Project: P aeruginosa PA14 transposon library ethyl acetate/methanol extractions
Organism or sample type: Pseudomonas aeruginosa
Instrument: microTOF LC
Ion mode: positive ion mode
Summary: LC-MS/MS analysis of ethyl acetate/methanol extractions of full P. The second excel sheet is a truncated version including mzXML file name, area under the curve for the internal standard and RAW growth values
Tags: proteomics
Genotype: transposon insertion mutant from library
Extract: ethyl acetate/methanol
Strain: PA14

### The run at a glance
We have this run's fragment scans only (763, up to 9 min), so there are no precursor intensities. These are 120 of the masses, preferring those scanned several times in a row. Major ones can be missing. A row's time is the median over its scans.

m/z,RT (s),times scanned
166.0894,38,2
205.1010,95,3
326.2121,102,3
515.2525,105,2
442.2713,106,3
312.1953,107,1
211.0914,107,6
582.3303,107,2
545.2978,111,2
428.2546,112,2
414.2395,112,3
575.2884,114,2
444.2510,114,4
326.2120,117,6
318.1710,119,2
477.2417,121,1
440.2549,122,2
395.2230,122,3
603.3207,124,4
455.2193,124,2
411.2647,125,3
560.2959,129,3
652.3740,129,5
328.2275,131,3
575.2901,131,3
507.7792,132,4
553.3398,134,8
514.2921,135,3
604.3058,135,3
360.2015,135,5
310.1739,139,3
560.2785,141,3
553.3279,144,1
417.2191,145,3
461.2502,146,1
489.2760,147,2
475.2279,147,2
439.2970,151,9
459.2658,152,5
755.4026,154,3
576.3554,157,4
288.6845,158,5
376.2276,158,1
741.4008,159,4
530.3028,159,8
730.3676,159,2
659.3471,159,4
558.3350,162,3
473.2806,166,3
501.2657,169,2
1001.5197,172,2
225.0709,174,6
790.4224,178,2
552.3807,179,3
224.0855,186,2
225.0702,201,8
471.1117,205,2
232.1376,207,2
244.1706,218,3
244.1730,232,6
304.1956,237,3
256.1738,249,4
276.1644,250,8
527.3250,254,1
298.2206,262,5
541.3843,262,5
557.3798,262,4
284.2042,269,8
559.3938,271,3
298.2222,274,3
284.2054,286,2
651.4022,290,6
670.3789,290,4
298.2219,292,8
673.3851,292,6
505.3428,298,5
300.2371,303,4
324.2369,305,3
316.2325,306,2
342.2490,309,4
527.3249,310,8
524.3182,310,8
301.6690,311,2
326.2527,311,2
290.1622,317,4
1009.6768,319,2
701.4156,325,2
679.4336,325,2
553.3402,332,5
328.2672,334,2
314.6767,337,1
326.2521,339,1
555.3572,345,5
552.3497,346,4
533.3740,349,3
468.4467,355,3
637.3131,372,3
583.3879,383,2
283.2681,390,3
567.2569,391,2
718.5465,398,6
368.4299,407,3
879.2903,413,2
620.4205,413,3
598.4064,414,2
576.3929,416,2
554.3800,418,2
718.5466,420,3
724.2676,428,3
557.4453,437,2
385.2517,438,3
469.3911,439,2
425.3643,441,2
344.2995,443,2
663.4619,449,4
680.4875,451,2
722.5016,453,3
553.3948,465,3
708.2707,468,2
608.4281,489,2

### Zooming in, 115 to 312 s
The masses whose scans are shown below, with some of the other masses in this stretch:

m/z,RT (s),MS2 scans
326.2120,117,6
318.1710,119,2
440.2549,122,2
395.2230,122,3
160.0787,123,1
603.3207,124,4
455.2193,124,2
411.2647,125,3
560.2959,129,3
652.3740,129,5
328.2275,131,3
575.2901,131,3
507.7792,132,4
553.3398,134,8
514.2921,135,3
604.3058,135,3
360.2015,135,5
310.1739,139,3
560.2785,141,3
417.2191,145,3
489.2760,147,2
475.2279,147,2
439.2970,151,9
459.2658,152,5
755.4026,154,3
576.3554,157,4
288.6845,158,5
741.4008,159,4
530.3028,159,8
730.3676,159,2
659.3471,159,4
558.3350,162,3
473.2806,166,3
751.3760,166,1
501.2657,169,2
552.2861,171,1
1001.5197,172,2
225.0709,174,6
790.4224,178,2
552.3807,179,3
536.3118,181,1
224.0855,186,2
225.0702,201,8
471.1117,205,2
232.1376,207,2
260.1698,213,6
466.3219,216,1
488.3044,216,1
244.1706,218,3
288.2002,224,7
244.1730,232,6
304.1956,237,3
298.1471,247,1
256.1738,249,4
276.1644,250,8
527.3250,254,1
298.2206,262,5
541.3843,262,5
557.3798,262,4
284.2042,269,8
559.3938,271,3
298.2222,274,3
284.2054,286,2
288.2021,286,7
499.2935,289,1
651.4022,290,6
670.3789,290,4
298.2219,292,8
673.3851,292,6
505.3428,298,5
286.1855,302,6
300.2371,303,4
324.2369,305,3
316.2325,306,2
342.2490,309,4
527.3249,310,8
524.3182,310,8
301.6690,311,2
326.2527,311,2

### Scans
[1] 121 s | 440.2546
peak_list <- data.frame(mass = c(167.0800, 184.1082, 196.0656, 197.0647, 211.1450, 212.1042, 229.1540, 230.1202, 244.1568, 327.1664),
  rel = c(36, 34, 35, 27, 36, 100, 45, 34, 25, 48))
Likely formula C20H33N5O6 ([M+H]+, ion C20H34N5O6+). This scan alone may not settle the call.
Candidates for C20H33N5O6 [M+H]+, with the chance of each: 0.05 CCC(C)C(N)C(=O)N1CCCC1C(=O)NC(CC(N)=O)C(=O)N1CCCC1C(=O)O (in silico); 0.05 CC(C)CC(N)C(=O)N1CCCC1C(=O)NC(CC(N)=O)C(=O)N1CCCC1C(=O)O (in silico); 0.90 something else
Assigned peaks: 184.1082 C8H14N3O2+; 211.1450 C11H19N2O2+; 212.1042 C9H14N3O3+; 229.1540 C11H21N2O3+; 230.1202 C14H16NO2+

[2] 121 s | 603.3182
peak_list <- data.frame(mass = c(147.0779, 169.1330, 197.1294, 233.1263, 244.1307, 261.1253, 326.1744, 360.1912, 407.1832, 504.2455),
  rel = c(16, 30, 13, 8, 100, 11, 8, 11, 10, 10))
Likely CC(C)C(N)C(=O)N1CCCC1C(=O)NC(Cc1ccc(O)cc1)C(=O)N1CCCC1C(=O)NC(CCC(N)=O)C(=O)O or a close isomer (C29H42N6O8, [M+H]+).
Assigned peaks: 147.0779 C5H11N2O3+; 169.1330 C9H17N2O+; 197.1294 C10H17N2O2+; 504.2455 C24H34N5O7+ (loss of C5H9NO)

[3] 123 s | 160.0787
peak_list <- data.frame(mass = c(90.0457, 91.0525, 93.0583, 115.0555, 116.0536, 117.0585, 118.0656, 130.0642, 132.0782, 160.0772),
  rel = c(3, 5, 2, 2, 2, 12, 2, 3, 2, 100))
Tentatively Hydroxymethylquinoline, Cc1cc(O)c2ccccc2n1 or a related isomer (C10H9NO, [M+H]+).
Candidates, with the chance of each: 0.48 Hydroxymethylquinoline, Cc1cc(O)c2ccccc2n1 as [M+H]+; 0.06 Echinopsine, C[n+]1ccc(O)c2ccccc21 as [M+H]+; 0.05 1-methyl-2-quinolinone, C[n+]1c(O)ccc2ccccc21 as [M+H]+; 0.41 something else
Assigned peaks: 91.0525 C7H7+ (loss of C3H3NO); 115.0555 C9H7+ (loss of CH3NO); 118.0656 C8H8N+ (loss of C2H2O); 130.0642 C9H8N+ (loss of CH2O); 160.0772 C10H10NO+ precursor

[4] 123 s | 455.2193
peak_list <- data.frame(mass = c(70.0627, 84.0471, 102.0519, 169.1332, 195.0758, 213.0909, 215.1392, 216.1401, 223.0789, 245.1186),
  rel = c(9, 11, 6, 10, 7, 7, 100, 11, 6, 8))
Likely formula C20H30N4O8 ([M+H]+, ion C20H31N4O8+). This scan alone may not settle the call.
Candidates for C20H30N4O8 [M+H]+, with the chance of each: 0.16 CC(C)C(NC(=O)C1CCCN1C(=O)C(CCC(=O)O)NC(=O)C1CCC(=O)N1)C(=O)O (in silico); 0.84 something else
Assigned peaks: 169.1332 C9H17N2O+; 195.0758 C9H11N2O3+; 213.0909 C14H13O2+; 215.1392 C10H19N2O3+; 245.1186 C15H17O3+

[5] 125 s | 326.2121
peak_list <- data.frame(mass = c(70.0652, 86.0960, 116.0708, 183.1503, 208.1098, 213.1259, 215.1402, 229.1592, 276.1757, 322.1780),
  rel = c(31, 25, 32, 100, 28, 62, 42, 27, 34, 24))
Best ion formula, uncertain: C16H28N3O4+. This scan alone may not settle the call.
Candidates for C16H27N3O4 [M+H]+, with the chance of each: 0.13 Ile-Pro-Pro, CCC(C)C(N)C(=O)N1CCCC1C(=O)N1CCCC1C(=O)O; 0.12 Leu-Pro-Pro, CC(C)CC(N)C(=O)N1CCCC1C(=O)N1CCCC1C(=O)O; 0.05 Pro-Ile-Pro, CCC(C)C(NC(=O)C1CCCN1)C(=O)N1CCCC1C(=O)O; 0.03 Pro-Leu-Pro, CC(C)CC(NC(=O)C1CCCN1)C(=O)N1CCCC1C(=O)O; 0.67 something else
Assigned peaks: 70.0652 C4H8N+; 86.0960 C5H12N+; 116.0708 C5H10NO2+; 183.1503 C10H19N2O+ (loss of C6H9NO3); 215.1402 C10H19N2O3+ (loss of C6H9NO)

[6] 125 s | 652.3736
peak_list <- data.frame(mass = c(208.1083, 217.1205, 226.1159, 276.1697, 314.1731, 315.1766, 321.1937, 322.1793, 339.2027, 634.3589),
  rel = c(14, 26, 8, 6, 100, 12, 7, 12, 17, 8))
Likely formula C30H49N7O9 ([M+H]+, ion C30H50N7O9+).
Candidates for C30H49N7O9 [M+H]+, with the chance of each: 0.13 CC(C)CC(NC(=O)C1CCCN1C(=O)C(N)CCC(N)=O)C(=O)N1CCCC1C(=O)N1CCCC1C(=O)NC(C(=O)O)C(C)O (in silico); 0.87 something else
Assigned peaks: 208.1083 C10H14N3O2+; 634.3589 C30H48N7O8+ (loss of H2O)

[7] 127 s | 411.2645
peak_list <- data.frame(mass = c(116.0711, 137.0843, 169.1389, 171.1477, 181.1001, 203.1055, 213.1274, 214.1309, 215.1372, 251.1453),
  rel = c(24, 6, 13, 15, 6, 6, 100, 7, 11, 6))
Tentatively CC(C)C(N)C(=O)NC(C(=O)N1CCCC1C(=O)N1CCCC1C(=O)O)C(C)C or a related isomer (C20H34N4O5, [M+H]+). This scan alone may not settle the call.
Assigned peaks: 116.0711 C5H10NO2+; 171.1477 C9H19N2O+; 181.1001 C14H13+; 203.1055 C13H15O2+; 213.1274 C15H17O+; 215.1372 C10H19N2O3+ (loss of C10H16N2O2); 251.1453 C18H19O+

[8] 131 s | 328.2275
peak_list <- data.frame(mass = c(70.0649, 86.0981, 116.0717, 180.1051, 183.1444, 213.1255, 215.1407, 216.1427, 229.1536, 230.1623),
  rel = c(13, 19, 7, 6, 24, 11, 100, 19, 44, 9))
Best ion formula, uncertain: C16H30N3O4+. This scan alone may not settle the call.
Candidates for C16H29N3O4 [M+H]+, with the chance of each: 0.14 Ile-Pro-Val, CCC(C)C(N)C(=O)N1CCCC1C(=O)NC(C(=O)O)C(C)C; 0.08 CCC(C)C(NC(=O)C1CCCN1C(=O)C(N)C(C)C)C(=O)O; 0.04 Diprotin B, CC(C)CC(NC(=O)C1CCCN1C(=O)C(N)C(C)C)C(=O)O; 0.04 Leu-Pro-Val, CC(C)CC(N)C(=O)N1CCCC1C(=O)NC(C(=O)O)C(C)C; 0.70 something else
Assigned peaks: 70.0649 C4H8N+; 86.0981 C5H12N+; 116.0717 C5H10NO2+; 229.1536 C11H21N2O3+ (loss of C5H9NO)

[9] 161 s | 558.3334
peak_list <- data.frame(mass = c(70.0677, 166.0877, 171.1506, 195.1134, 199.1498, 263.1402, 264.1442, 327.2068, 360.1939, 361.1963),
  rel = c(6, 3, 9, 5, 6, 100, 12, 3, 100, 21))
Likely CC(C)C(N)C(=O)NC(C(=O)N1CCCC1C(=O)N1CCCC1C(=O)NC(Cc1ccccc1)C(=O)O)C(C)C or a close isomer (C29H43N5O6, [M+H]+).
Assigned peaks: 171.1506 C9H19N2O+; 195.1134 C10H15N2O2+; 199.1498 C15H19+; 360.1939 C19H26N3O4+ (loss of C10H18N2O2)

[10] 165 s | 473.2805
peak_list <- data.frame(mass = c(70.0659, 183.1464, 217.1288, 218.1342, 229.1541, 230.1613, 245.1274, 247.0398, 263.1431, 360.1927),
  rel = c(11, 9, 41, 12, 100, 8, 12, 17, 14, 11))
Likely formula C25H36N4O5 ([M+H]+, ion C25H37N4O5+). This scan alone may not settle the call.
Candidates for C25H36N4O5 [M+H]+, with the chance of each: 0.17 CCC(C)C(NC(=O)C1CCCN1C(=O)C(Cc1ccccc1)NC(=O)C1CCCN1)C(=O)O (in silico); 0.03 CC(C)CC(NC(=O)C1CCCN1C(=O)C(Cc1ccccc1)NC(=O)C1CCCN1)C(=O)O (in silico); 0.80 something else
Assigned peaks: 70.0659 C4H8N+; 217.1288 C8H17N4O3+; 229.1541 C11H21N2O3+; 245.1274 C14H17N2O2+; 263.1431 C19H19O+

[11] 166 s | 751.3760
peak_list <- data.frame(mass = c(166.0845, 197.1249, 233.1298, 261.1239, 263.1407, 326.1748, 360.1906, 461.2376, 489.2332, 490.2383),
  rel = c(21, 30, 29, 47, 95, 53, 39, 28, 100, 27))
Likely CC(C)C(NC(=O)C1CCCN1C(=O)C(N)Cc1ccc(O)cc1)C(=O)NC(CCC(=O)O)C(=O)N1CCCC1C(=O)NC(Cc1ccccc1)C(=O)O or a close isomer (C38H50N6O10, [M+H]+).
Assigned peaks: 197.1249 C5H17N4O4+; 261.1239 C14H17N2O3+

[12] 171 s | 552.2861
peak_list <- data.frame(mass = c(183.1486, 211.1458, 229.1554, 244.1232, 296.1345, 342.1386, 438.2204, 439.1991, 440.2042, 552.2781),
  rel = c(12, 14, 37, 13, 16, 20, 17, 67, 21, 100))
Likely formula C27H39N5O6 ([M+Na]+, ion C27H39N5NaO6+). This scan alone may not settle the call.
Candidates for C27H39N5O6 [M+Na]+, with the chance of each: 0.04 CC(C)CC(NC(=O)C1CCCN1C(=O)C(Cc1ccccc1)NC(=O)C1CCCN1C(=O)CN)C(=O)O; 0.04 CCC(C)C(NC(=O)C1CCCN1C(=O)C(Cc1ccccc1)NC(=O)C1CCCN1C(=O)CN)C(=O)O; 0.04 CCC(C)C(NC(=O)C1CCCN1C(=O)C(Cc1ccccc1)NC(=O)CNC(=O)C1CCCN1)C(=O)O (in silico); 0.88 something else
Assigned peaks: 244.1232 C5H18N5O6+; 438.2204 C24H33NNaO5+ (loss of C3H6N4O); 552.2781 C27H39N5NaO6+ precursor

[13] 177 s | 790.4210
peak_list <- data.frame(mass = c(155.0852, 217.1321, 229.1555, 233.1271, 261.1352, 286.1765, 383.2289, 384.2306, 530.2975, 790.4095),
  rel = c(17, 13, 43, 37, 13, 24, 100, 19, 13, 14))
Tentatively CCC(C)C(NC(=O)C1CCCN1C(=O)CNC(=O)C1CCCN1C(=O)C(Cc1ccccc1)NC(=O)C1CCCN1C(=O)C(N)Cc1ccc(O)cc1)C(=O)O or a related isomer (C41H55N7O9, [M+H]+).
Assigned peaks: 155.0852 C12H11+; 229.1555 C11H21N2O3+; 790.4095 C41H56N7O9+ precursor

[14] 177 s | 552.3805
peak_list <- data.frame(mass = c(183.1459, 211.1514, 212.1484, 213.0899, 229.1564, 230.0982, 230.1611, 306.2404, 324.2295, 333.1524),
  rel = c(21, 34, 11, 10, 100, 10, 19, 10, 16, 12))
Likely formula C28H49N5O6 ([M+H]+, ion C28H50N5O6+). Likely class: Carboxylic acids and derivatives. This scan alone may not settle the call.
Candidates for C28H49N5O6 [M+H]+, with the chance of each: 0.13 CCC(C)C(N)C(=O)N1CCCC1C(=O)NC(C(=O)N1CCCC1C(=O)NC(C(=O)O)C(C)CC)C(C)CC (in silico); 0.04 CC(C)CC(N)C(=O)N1CCCC1C(=O)NC(CC(C)C)C(=O)N1CCCC1C(=O)NC(CC(C)C)C(=O)O; 0.83 something else
Assigned peaks: 212.1484 C9H18N5O+; 213.0899 C14H13O2+; 230.0982 C17H12N+; 324.2295 C17H30N3O3+

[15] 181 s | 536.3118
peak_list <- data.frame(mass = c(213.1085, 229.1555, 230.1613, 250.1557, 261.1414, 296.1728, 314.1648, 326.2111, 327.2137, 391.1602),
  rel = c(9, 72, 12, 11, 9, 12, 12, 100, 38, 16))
Likely formula C26H41N5O7 ([M+H]+, ion C26H42N5O7+). This scan alone may not settle the call.
Candidates for C26H41N5O7 [M+H]+, with the chance of each: 0.07 CCC(C)C(NC(=O)C1CCCN1C(=O)C1CCCN1C(=O)C(NC(=O)C1CCC(=O)N1)C(C)C)C(=O)O (in silico); 0.05 CC(C)CC(NC(=O)C1CCCN1C(=O)C1CCCN1C(=O)C(NC(=O)C1CCC(=O)N1)C(C)C)C(=O)O (in silico); 0.88 something else
Assigned peaks: 213.1085 C6H17N2O6+; 229.1555 C11H21N2O3+; 250.1557 C13H20N3O2+; 391.1602 C18H23N4O6+ (loss of C8H19NO)

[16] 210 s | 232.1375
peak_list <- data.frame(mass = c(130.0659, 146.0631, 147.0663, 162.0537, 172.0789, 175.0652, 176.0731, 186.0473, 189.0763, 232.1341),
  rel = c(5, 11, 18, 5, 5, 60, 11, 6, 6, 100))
Reads as calcium adduct ion (CaC13H22N+). This scan alone may not settle the call.

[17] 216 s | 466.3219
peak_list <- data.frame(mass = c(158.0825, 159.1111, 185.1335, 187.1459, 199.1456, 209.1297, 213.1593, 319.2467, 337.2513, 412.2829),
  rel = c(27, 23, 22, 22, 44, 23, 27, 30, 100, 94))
Best ion formula, uncertain: C26H44NO6+.
Assigned peaks: 158.0825 C7H12NO3+; 185.1335 C14H17+; 187.1459 C14H19+; 319.2467 C17H35O5+ (loss of C9H9NO); 337.2513 C24H33O+; 412.2829 C26H38NO3+ (loss of 3 H2O)

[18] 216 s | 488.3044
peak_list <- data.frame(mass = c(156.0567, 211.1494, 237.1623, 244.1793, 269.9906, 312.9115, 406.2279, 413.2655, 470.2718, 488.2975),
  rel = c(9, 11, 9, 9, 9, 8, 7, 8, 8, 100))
Tentatively glycocholic acid, CC(CCC(=O)NCC(=O)O)C1CCC2C3C(O)CC4CC(O)CCC4(C)C3CC(O)C12C or a related isomer (C26H43NO6, [M+Na]+). This scan alone may not settle the call.
Assigned peaks: 211.1494 C16H19+; 413.2655 C24H38NaO4+ (loss of C2H5NO2); 488.2975 C26H43NNaO6+ precursor

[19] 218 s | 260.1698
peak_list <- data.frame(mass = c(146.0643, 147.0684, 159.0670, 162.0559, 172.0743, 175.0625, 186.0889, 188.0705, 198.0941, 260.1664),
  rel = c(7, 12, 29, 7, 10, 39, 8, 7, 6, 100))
Reads as calcium adduct ion (CaC15H26N+).

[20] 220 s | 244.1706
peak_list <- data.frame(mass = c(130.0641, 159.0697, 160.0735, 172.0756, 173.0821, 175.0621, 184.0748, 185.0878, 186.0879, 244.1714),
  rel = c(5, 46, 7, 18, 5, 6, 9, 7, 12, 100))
Likely formula C16H21NO ([M+H]+, ion C16H22NO+).
Assigned peaks: 130.0641 C9H8N+ (loss of C7H14O); 172.0756 C11H10NO+ (loss of C5H12); 244.1714 C16H22NO+ precursor

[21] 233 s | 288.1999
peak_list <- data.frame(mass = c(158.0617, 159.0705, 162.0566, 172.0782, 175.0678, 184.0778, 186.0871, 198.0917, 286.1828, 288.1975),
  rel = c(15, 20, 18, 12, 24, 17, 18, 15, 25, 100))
Ion formula C18H26NO2+; adduct and structure open.

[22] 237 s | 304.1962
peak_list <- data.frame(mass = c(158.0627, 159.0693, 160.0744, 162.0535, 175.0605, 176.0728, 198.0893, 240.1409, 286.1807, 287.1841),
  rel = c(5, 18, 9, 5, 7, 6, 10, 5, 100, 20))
Reads as calcium adduct ion (CaC17H30NO+).

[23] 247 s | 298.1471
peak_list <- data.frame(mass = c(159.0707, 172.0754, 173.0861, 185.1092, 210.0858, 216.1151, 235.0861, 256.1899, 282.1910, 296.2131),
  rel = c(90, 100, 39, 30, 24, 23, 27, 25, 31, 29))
Best ion formula, uncertain: C18H20NO3+. This scan alone may not settle the call.

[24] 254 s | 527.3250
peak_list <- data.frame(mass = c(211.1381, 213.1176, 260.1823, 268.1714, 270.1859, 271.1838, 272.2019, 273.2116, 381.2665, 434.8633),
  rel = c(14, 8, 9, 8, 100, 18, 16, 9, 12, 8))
Best ion formula, uncertain: C26H48NaO9+. Some main peaks are unassigned, so the spectrum may be mixed.

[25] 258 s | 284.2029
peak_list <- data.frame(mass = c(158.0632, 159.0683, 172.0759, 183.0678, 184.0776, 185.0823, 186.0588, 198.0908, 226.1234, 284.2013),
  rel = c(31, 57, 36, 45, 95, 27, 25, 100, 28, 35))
Likely formula C19H25NO ([M+H]+, ion C19H26NO+).
Assigned peaks: 172.0759 C11H10NO+ (loss of C8H16); 184.0776 C12H10NO+ (loss of C7H16); 198.0908 C13H12NO+ (loss of C6H14); 226.1234 C15H16NO+ (loss of C4H10); 284.2013 C19H26NO+ precursor

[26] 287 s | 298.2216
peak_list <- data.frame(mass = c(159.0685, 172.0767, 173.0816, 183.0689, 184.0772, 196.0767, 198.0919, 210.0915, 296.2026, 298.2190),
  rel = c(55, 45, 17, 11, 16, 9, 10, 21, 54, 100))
Likely formula C20H27NO ([M+H]+, ion C20H28NO+).
Assigned peaks: 172.0767 C11H10NO+ (loss of C9H18); 184.0772 C12H10NO+ (loss of C8H18); 198.0919 C13H12NO+ (loss of C7H16); 298.2190 C20H28NO+ precursor

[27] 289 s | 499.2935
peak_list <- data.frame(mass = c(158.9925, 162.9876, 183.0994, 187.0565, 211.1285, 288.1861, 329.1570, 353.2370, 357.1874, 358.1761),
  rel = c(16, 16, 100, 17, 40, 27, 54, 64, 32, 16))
Tentatively CCCCCCCC(CC(=O)O)OC(=O)CC(CCCCC)OC1OC(C)C(O)C(O)C1O or a related isomer (C24H44O9, [M+Na]+). Likely class: Fatty Acyls. This scan alone may not settle the call.
Candidates for C24H44O9 [M+Na]+, with the chance of each: 0.22 CCCCCCCC(CC(=O)O)OC(=O)CC(CCCCC)OC1OC(C)C(O)C(O)C1O; 0.78 something else
Assigned peaks: 158.9925 C5H3O6+; 162.9876 C4H3O7+; 187.0565 C6H12NaO5+; 211.1285 C10H20NaO3+

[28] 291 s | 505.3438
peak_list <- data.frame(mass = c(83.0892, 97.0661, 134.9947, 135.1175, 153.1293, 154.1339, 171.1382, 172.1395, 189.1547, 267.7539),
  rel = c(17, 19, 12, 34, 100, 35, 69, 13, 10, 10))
Likely formula C26H48O9 ([M+H]+, ion C26H49O9+). This scan alone may not settle the call.
Candidates for C26H48O9 [M+H]+, with the chance of each: 0.24 Rha-C10-C10, CCCCCCCC(CC(=O)O)OC(=O)CC(CCCCCCC)OC1OC(C)C(O)C(O)C1O; 0.76 something else
Assigned peaks: 97.0661 C6H9O+; 135.1175 C10H15+; 171.1382 C10H19O2+

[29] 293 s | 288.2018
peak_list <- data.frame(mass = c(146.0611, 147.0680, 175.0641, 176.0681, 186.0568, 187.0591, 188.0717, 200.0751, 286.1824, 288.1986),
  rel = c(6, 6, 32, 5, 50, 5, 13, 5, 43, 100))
Reads as calcium adduct ion (CaC17H30N+).

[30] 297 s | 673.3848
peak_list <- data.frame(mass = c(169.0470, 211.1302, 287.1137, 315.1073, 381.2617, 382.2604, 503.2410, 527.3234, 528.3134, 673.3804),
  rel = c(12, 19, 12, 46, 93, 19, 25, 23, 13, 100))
Tentatively Rha-Rha-C10-C10, CCCCCCCC(CC(=O)O)OC(=O)CC(CCCCCCC)OC1OC(C)C(O)C(O)C1OC1OC(C)C(O)C(O)C1O or a related isomer (C32H58O13, [M+Na]+).
Assigned peaks: 169.0470 C6H10NaO4+; 211.1302 C10H20NaO3+; 287.1137 C13H19O7+; 503.2410 C22H40NaO11+ (loss of C10H18O2); 673.3804 C32H58NaO13+ precursor

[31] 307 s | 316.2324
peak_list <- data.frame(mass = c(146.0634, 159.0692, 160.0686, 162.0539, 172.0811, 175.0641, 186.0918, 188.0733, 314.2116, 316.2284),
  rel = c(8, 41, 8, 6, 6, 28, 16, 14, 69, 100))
Likely formula C20H29NO2 ([M+H]+, ion C20H30NO2+).

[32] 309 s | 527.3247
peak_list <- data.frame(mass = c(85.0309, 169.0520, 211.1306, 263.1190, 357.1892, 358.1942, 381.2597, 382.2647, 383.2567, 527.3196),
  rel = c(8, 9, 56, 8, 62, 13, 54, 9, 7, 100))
Likely Rha-C10-C10, CCCCCCCC(CC(=O)O)OC(=O)CC(CCCCCCC)OC1OC(C)C(O)C(O)C1O or a close isomer (C26H48O9, [M+Na]+).
Assigned peaks: 381.2597 C20H38NaO5+ (loss of C6H10O4); 527.3196 C26H48NaO9+ precursor

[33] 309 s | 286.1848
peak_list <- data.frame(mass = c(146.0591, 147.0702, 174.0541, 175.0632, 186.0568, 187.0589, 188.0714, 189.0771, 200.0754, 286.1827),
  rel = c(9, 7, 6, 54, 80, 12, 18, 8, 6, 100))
Reads as calcium adduct ion (CaC15H29NNa+).

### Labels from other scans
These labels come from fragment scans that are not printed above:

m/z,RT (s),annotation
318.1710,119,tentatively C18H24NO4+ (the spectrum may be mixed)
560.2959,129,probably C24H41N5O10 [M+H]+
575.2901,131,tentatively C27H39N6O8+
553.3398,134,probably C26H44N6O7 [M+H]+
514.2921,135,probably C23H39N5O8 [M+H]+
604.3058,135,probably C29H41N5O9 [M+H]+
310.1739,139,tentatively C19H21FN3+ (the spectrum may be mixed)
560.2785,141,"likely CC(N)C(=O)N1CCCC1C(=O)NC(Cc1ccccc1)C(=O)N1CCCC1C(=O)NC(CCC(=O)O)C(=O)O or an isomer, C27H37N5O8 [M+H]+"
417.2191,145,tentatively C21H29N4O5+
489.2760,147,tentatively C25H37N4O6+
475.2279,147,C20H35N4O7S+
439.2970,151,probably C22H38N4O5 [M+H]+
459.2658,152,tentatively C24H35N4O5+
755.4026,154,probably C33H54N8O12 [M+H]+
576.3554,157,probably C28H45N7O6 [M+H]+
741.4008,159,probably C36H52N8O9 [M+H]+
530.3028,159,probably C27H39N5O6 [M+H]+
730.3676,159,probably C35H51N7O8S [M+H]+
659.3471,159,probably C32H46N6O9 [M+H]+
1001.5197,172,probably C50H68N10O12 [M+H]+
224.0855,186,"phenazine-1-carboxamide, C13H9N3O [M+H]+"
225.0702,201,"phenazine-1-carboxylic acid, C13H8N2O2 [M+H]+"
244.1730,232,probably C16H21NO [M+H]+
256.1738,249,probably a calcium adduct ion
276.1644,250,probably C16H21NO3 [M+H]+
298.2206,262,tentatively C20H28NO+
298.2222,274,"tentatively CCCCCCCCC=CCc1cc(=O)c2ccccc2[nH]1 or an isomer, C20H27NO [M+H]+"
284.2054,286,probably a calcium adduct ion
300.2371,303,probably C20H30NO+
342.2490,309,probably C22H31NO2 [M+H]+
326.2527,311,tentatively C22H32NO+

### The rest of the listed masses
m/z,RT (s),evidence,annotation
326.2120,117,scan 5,tentatively C16H28N3O4+
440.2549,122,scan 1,probably C20H33N5O6 [M+H]+
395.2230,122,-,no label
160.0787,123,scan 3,"tentatively Hydroxymethylquinoline or an isomer, C10H9NO [M+H]+"
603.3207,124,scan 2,"likely CC(C)C(N)C(=O)N1CCCC1C(=O)NC(Cc1ccc(O)cc1)C(=O)N1CCCC1C(=O)NC(CCC(N)=O)C(=O)O or an isomer, C29H42N6O8 [M+H]+"
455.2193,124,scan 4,probably C20H30N4O8 [M+H]+
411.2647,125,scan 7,"tentatively CC(C)C(N)C(=O)NC(C(=O)N1CCCC1C(=O)N1CCCC1C(=O)O)C(C)C or an isomer, C20H34N4O5 [M+H]+"
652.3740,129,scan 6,probably C30H49N7O9 [M+H]+
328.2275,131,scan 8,tentatively C16H30N3O4+
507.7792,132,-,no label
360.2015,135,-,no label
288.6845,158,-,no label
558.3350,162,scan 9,"likely CC(C)C(N)C(=O)NC(C(=O)N1CCCC1C(=O)N1CCCC1C(=O)NC(Cc1ccccc1)C(=O)O)C(C)C or an isomer, C29H43N5O6 [M+H]+"
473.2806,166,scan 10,probably C25H36N4O5 [M+H]+
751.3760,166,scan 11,"likely CC(C)C(NC(=O)C1CCCN1C(=O)C(N)Cc1ccc(O)cc1)C(=O)NC(CCC(=O)O)C(=O)N1CCCC1C(=O)NC(Cc1ccccc1)C(=O)O or an isomer, C38H50N6O10 [M+H]+"
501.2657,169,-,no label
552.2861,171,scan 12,probably C27H39N5O6 [M+Na]+
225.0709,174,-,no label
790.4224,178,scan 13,"tentatively CCC(C)C(NC(=O)C1CCCN1C(=O)CNC(=O)C1CCCN1C(=O)C(Cc1ccccc1)NC(=O)C1CCCN1C(=O)C(N)Cc1ccc(O)cc1)C(=O)O or an isomer, C41H55N7O9 [M+H]+"
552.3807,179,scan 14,probably C28H49N5O6 [M+H]+
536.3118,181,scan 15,probably C26H41N5O7 [M+H]+
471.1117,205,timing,probably [2M+Na]+ of the molecule that gives 225.0702 (phenazine-1-carboxylic acid)
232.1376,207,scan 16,probably a calcium adduct ion
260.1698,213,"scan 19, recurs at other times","probably a calcium adduct ion (perhaps background, or a peak's tail)"
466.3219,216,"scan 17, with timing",probably [M+H]+ of the molecule that gives 488.3044 (tentatively glycocholic acid or an isomer)
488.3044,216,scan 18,"tentatively glycocholic acid or an isomer, C26H43NO6 [M+Na]+"
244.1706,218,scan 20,probably C16H21NO [M+H]+
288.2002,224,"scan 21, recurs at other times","probably C18H26NO2+ (perhaps background, or a peak's tail)"
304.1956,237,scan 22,probably a calcium adduct ion
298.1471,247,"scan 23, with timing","tentatively C18H20NO3+, though it may just be [M+Na]+ of the molecule that gives 276.1644 (C16H21NO3)"
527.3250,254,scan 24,tentatively C26H48NaO9+ (the spectrum may be mixed)
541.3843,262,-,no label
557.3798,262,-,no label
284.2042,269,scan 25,probably C19H25NO [M+H]+
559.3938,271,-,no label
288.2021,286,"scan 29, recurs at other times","probably a calcium adduct ion (perhaps background, or a peak's tail)"
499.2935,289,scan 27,"tentatively CCCCCCCC(CC(=O)O)OC(=O)CC(CCCCC)OC1OC(C)C(O)C(O)C1O or an isomer, C24H44O9 [M+Na]+"
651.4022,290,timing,probably [M+H]+ of the molecule that gives 673.3851 (tentatively Rha-Rha-C10-C10 or an isomer)
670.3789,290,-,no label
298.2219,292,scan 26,probably C20H27NO [M+H]+
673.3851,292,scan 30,"tentatively Rha-Rha-C10-C10 or an isomer, C32H58O13 [M+Na]+"
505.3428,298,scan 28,probably C26H48O9 [M+H]+
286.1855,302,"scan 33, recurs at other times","probably a calcium adduct ion (perhaps background, or a peak's tail)"
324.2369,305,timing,probably [M+H-H2O]+ of the molecule that gives 342.2490 (C22H31NO2)
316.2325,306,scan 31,probably C20H29NO2 [M+H]+
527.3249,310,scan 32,"likely Rha-C10-C10 or an isomer, C26H48O9 [M+Na]+"
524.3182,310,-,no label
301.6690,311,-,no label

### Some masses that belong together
- At 201 s, 2 masses probably come from one molecule, phenazine-1-carboxylic acid (C13H8N2O2): 225.0702 [M+H]+ and 471.1117 [2M+Na]+.
- At 216 s, 2 masses probably come from one molecule, tentatively glycocholic acid or an isomer (C26H43NO6): 488.3044 [M+Na]+ and 466.3219 [M+H]+.
- At 292 s, 2 masses probably come from one molecule, tentatively Rha-Rha-C10-C10 or an isomer (C32H58O13): 673.3851 [M+Na]+ and 651.4022 [M+H]+.
- At 309 s, 2 masses probably come from one molecule, C22H31NO2: 342.2490 [M+H]+ and 324.2369 [M+H-H2O]+.